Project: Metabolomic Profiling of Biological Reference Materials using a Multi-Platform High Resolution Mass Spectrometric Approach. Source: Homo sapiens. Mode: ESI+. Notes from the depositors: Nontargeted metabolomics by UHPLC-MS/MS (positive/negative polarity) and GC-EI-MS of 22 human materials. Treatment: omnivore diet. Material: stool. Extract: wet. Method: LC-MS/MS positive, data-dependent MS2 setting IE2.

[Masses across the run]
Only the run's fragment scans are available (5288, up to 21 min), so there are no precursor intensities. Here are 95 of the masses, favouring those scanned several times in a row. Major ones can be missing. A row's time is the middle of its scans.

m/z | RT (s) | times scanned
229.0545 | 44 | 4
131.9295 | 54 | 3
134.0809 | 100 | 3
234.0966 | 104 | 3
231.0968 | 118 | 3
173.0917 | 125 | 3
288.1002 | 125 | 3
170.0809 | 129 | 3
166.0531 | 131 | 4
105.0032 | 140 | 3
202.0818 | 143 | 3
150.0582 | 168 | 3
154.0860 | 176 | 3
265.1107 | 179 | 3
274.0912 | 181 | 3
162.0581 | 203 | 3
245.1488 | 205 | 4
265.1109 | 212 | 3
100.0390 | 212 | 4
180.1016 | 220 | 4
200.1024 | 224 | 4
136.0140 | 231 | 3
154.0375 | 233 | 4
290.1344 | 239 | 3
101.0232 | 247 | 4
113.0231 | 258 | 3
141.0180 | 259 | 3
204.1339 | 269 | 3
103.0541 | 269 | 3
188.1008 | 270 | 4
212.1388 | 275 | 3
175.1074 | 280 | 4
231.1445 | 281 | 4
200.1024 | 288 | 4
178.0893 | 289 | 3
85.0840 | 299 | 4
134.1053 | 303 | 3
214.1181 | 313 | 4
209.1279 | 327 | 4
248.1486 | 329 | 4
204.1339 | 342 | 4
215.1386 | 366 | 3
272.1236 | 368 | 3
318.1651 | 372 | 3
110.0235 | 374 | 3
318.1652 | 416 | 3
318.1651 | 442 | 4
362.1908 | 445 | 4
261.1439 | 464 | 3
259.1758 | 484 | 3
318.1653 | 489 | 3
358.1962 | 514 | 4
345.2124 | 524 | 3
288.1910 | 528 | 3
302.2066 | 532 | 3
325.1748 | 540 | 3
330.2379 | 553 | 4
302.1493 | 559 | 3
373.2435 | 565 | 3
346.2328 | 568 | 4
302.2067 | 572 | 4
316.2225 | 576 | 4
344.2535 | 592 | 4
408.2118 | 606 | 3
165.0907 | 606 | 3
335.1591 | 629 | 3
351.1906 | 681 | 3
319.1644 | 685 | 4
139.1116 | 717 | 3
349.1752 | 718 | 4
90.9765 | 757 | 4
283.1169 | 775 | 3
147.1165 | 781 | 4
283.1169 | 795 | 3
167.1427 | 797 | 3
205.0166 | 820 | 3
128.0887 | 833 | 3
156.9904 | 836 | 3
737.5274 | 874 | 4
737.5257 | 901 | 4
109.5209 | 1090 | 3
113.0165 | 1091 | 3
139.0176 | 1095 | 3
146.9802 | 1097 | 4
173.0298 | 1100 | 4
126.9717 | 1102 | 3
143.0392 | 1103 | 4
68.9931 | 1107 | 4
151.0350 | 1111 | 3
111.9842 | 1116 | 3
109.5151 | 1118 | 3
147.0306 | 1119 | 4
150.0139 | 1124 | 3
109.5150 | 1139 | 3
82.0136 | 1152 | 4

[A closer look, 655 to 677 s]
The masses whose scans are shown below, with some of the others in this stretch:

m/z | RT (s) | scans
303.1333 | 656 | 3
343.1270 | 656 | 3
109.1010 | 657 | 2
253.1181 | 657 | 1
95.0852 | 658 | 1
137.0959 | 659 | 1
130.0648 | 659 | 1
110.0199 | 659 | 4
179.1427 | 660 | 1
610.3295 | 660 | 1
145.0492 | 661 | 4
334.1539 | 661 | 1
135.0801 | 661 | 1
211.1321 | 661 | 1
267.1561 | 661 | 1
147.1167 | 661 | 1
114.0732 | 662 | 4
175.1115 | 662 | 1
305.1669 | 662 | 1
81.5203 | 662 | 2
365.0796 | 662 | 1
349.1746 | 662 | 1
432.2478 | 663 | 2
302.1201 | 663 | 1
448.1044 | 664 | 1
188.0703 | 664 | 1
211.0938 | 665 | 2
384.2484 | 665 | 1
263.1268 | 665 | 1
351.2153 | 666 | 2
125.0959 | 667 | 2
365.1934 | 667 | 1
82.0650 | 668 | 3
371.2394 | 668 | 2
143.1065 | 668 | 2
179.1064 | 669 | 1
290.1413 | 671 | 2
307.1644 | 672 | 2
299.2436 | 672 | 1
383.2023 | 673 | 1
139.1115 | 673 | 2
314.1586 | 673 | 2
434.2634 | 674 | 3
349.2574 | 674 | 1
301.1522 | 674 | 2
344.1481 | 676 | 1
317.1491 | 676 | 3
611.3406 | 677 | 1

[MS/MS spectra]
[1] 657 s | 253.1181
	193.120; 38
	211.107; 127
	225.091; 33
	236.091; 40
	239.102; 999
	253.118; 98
Likely formula C12H16N2O4 ([M+H]+, ion C12H17N2O4+).
Peaks:
m/z 253.118 C12H17N2O4+ (precursor)
m/z 239.102 C11H15N2O4+
m/z 211.107 C10H15N2O3+

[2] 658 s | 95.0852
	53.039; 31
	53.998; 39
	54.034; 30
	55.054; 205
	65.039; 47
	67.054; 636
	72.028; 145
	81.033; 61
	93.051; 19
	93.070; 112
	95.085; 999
The ion is C7H11+.
Peaks:
m/z 95.085 C7H11+ (precursor)
m/z 67.054 C5H7+
m/z 65.039 C5H5+
m/z 55.054 C4H7+
m/z 53.039 C4H5+

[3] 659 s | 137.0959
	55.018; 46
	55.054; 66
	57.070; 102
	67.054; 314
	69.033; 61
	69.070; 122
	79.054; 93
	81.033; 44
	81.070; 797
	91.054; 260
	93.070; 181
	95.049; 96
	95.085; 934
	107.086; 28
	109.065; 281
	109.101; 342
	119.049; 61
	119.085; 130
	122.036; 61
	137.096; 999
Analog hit: Myrtenal | CC1(C)C2CC=C(C=O)C1C2 | [M+H]+ | delta -14.0157 | -CH2. Likely C9H12O, observed as [M+H]+. Probably one CH2 fewer (demethylated form or lower homolog); the site is not known. The scaffold is a hypothesis.
Peaks:
m/z 137.096 C9H13O+ (precursor)
m/z 119.085 C9H11+
m/z 109.101 C8H13+
m/z 109.065 C7H9O+
m/z 107.086 C8H11+
m/z 95.085 C7H11+
m/z 95.049 C6H7O+
m/z 93.070 C7H9+
m/z 91.054 C7H7+
m/z 81.070 C6H9+
m/z 81.033 C5H5O+
m/z 79.054 C6H7+
m/z 69.070 C5H9+
m/z 69.033 C4H5O+
m/z 67.054 C5H7+
m/z 57.070 C4H9+
m/z 55.054 C4H7+
m/z 55.018 C3H3O+

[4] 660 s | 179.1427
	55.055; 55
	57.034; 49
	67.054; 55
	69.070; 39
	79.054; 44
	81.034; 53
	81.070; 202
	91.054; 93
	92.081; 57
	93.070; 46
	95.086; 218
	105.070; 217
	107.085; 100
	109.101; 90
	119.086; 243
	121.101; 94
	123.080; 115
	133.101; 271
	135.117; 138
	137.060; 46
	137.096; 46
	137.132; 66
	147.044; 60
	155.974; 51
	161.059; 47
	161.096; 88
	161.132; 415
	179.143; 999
The ion is C12H19O+.
Peaks:
m/z 179.143 C12H19O+ (precursor)
m/z 161.132 C12H17+
m/z 137.132 C10H17+
m/z 137.096 C9H13O+
m/z 135.117 C10H15+
m/z 133.101 C10H13+
m/z 123.080 C8H11O+
m/z 121.101 C9H13+
m/z 119.086 C9H11+
m/z 109.101 C8H13+
m/z 107.085 C8H11+
m/z 105.070 C8H9+
m/z 95.086 C7H11+
m/z 93.070 C7H9+
m/z 91.054 C7H7+
m/z 81.070 C6H9+
m/z 81.034 C5H5O+
m/z 79.054 C6H7+
m/z 69.070 C5H9+
m/z 67.054 C5H7+
m/z 57.034 C3H5O+
m/z 55.055 C4H7+

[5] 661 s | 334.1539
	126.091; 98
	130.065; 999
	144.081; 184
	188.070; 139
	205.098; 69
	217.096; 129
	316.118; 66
[M+H]+ of C20H19N3O2; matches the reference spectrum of O=C(O)C(Cc1c[nH]c2ccccc12)NCc1c[nH]c2ccccc12.
Peaks:
m/z 217.096 C12H13N2O2+
m/z 188.070 C11H10NO2+
m/z 144.081 C10H10N+
m/z 130.065 C9H8N+ indolylmethyl (quinolinium)

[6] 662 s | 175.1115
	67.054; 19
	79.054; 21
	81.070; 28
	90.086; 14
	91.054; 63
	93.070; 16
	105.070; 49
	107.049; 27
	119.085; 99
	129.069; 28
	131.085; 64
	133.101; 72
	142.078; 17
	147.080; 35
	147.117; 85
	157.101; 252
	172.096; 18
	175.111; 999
The ion is C12H15O+. May be an in-source fragment.
Peaks:
m/z 175.111 C12H15O+ (precursor)
m/z 157.101 C12H13+
m/z 147.117 C11H15+
m/z 147.080 C10H11O+
m/z 133.101 C10H13+
m/z 131.085 C10H11+
m/z 129.069 C10H9+
m/z 119.085 C9H11+
m/z 107.049 C7H7O+
m/z 105.070 C8H9+
m/z 93.070 C7H9+
m/z 91.054 C7H7+
m/z 81.070 C6H9+
m/z 79.054 C6H7+
m/z 67.054 C5H7+

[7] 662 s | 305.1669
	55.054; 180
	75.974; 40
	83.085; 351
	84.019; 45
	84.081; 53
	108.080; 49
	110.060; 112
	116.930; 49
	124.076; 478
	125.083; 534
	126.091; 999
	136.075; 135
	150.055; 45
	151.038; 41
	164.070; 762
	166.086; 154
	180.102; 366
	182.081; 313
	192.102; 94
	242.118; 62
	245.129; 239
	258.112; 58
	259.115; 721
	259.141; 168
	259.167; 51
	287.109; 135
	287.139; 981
Small ions: 136.075 C8H10NO+, 126.091 C7H12NO+, 124.076 C7H10NO+, 110.060 C6H8NO+, 84.081 C5H10N+, 83.085 C6H11+, 55.054 C4H7+.

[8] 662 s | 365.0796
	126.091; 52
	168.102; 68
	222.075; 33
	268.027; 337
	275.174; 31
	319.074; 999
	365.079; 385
Neutral losses: CH2O2 to 319.074. Tentative formulas, best first: C16H17N2O6S+ 0.84. The first would be C16H16N2O6S as [M+H]+. Assuming C16H17N2O6S+: fragment formulas: 319.074 C15H15N2O4S+, 268.027 C11H10NO5S+, 126.091 C7H12NO+.

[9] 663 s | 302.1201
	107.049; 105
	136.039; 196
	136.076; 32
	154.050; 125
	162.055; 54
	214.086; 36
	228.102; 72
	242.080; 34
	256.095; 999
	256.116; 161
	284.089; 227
Neutral losses: CH2O2 to 256.116. Small ions: 107.049 C7H7O+.

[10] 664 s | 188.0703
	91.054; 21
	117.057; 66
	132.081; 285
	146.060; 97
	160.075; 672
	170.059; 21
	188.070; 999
The ion is C11H10NO2+.
Peaks:
m/z 188.070 C11H10NO2+ (precursor)
m/z 160.075 C10H10NO+
m/z 146.060 C9H8NO+
m/z 132.081 C9H10N+

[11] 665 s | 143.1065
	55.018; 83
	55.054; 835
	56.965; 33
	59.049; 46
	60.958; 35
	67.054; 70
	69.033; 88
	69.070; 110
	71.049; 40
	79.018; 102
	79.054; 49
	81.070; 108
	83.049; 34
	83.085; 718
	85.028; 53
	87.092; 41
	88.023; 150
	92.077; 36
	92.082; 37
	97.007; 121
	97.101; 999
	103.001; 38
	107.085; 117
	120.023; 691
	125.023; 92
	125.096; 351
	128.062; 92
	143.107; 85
Likely formula C8H14O2 ([M+H]+, ion C8H15O2+).
Peaks:
m/z 143.107 C8H15O2+ (precursor)
m/z 125.096 C8H13O+
m/z 107.085 C8H11+
m/z 97.101 C7H13+
m/z 85.028 C4H5O2+
m/z 83.085 C6H11+
m/z 81.070 C6H9+
m/z 79.054 C6H7+
m/z 71.049 C4H7O+
m/z 69.070 C5H9+
m/z 69.033 C4H5O+
m/z 67.054 C5H7+
m/z 59.049 C3H7O+
m/z 55.054 C4H7+
m/z 55.018 C3H3O+
Candidates for C8H14O2 [M+H]+, with the chance of each:
CCCC1CCCC(=O)O1, p=7%
gamma-Octanolactone, CCCCC1CCC(=O)O1, p=4%
not listed, p=89%

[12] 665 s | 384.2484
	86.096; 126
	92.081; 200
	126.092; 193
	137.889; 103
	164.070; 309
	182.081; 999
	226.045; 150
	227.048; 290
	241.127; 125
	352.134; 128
Small ions: 126.092 C7H12NO+, 86.096 C5H12N+. Tentative formulas, best first: C19H34N3O5+ 0.23.

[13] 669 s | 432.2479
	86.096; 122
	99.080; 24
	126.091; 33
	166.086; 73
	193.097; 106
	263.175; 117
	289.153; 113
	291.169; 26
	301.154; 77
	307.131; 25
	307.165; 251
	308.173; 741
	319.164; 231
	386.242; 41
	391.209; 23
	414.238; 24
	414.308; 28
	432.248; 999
Tentative formulas, best first: C23H34N3O5+ 0.70. The first would be C23H33N3O5 as [M+H]+. Assuming C23H34N3O5+: assigned ions: 319.164 C17H23N2O4+, 307.165 C16H23N2O4+, 301.154 C17H21N2O3+, 289.153 C16H21N2O3+, 263.175 C15H23N2O2+, 193.097 C10H13N2O2+, 166.086 C9H12NO2+, 126.091 C7H12NO+, 86.096 C5H12N+.

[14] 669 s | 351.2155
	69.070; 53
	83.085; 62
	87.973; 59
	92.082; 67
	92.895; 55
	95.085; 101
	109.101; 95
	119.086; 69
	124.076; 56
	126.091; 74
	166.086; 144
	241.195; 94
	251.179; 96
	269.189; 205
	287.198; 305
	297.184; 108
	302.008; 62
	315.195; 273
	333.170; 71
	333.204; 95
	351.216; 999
Likely formula C20H30O5 ([M+H]+, ion C20H31O5+).
Peaks:
m/z 351.216 C20H31O5+ (precursor)
m/z 315.195 C20H27O3+
m/z 297.184 C20H25O2+
m/z 269.189 C19H25O+
m/z 251.179 C19H23+
m/z 241.195 C18H25+
m/z 119.086 C9H11+
m/z 109.101 C8H13+
m/z 95.085 C7H11+
m/z 83.085 C6H11+
m/z 69.070 C5H9+

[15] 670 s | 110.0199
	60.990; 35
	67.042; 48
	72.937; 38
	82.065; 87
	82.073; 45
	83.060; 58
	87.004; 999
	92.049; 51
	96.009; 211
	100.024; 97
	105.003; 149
Likely inorganic or metal-containing ion. This scan alone may not settle the call.

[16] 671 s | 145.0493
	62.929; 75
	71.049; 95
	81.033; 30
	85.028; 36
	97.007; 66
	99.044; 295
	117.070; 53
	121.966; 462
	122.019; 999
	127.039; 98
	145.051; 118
The ion is C6H9O4+. Some main peaks are unassigned, so the spectrum may be mixed.

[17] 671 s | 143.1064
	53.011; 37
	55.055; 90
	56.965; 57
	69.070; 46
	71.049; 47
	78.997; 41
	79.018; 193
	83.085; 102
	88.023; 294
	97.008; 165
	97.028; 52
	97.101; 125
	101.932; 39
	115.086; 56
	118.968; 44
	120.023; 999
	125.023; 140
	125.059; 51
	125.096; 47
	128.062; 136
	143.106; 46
Likely formula C8H14O2 ([M+H]+, ion C8H15O2+). Some main peaks are unassigned, so the spectrum may be mixed.

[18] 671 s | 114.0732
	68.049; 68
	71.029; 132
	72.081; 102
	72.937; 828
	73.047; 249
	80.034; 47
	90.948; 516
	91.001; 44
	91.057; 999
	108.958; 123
No confident match or formula.

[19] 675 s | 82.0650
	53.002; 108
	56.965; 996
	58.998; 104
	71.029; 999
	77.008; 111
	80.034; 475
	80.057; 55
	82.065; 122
The ion is C5H8N+. Another ion of the same compound would help confirm this. Some main peaks are unassigned, so the spectrum may be mixed.

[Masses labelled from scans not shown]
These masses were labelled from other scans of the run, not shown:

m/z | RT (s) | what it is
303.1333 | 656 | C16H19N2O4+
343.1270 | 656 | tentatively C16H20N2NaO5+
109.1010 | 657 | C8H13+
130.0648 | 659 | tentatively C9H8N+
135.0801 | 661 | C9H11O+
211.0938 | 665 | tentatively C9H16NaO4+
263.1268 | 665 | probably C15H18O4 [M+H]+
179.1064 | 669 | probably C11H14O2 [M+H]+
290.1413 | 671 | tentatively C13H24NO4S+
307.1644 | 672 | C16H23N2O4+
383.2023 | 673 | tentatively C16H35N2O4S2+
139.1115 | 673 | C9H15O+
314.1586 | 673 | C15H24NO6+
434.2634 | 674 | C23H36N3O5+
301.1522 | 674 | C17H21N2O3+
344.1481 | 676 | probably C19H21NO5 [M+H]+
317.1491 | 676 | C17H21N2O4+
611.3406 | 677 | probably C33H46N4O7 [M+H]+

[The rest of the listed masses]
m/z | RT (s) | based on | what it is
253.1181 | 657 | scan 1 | probably C12H16N2O4 [M+H]+
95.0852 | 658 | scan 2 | C7H11+
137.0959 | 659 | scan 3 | probably C9H12O [M+H]+
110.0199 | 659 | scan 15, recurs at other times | probably an inorganic or metal-containing ion (perhaps background, or a peak's tail)
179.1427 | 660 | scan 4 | C12H19O+
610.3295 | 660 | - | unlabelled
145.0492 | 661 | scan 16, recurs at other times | probably C6H9O4+ (the spectrum may be mixed) (perhaps background, or a peak's tail)
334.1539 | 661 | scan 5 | putatively O=C(O)C(Cc1c[nH]c2ccccc12)NCc1c[nH]c2ccccc12, C20H19N3O2 [M+H]+
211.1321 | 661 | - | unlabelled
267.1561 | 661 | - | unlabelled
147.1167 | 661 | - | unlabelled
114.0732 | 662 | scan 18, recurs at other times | unlabelled (perhaps background, or a peak's tail)
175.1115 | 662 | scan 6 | C12H15O+
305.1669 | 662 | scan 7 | unlabelled
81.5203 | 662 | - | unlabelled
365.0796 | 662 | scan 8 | unlabelled
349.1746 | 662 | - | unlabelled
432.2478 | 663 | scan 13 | unlabelled
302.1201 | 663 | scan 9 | unlabelled
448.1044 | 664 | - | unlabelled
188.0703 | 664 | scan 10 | C11H10NO2+
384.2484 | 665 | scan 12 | unlabelled
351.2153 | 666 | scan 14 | probably C20H30O5 [M+H]+
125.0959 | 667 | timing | probably [M+H-H2O]+ of the molecule that gives 143.1065 (C8H14O2)
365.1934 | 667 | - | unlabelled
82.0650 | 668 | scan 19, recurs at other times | probably C5H8N+ (the spectrum may be mixed) (perhaps background, or a peak's tail)
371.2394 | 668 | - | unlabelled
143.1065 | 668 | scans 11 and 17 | probably C8H14O2 [M+H]+
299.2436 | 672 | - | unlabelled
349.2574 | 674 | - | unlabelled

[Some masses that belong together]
- At 668 s, 2 masses probably come from one molecule, C8H14O2: 143.1065 [M+H]+ and 125.0959 [M+H-H2O]+.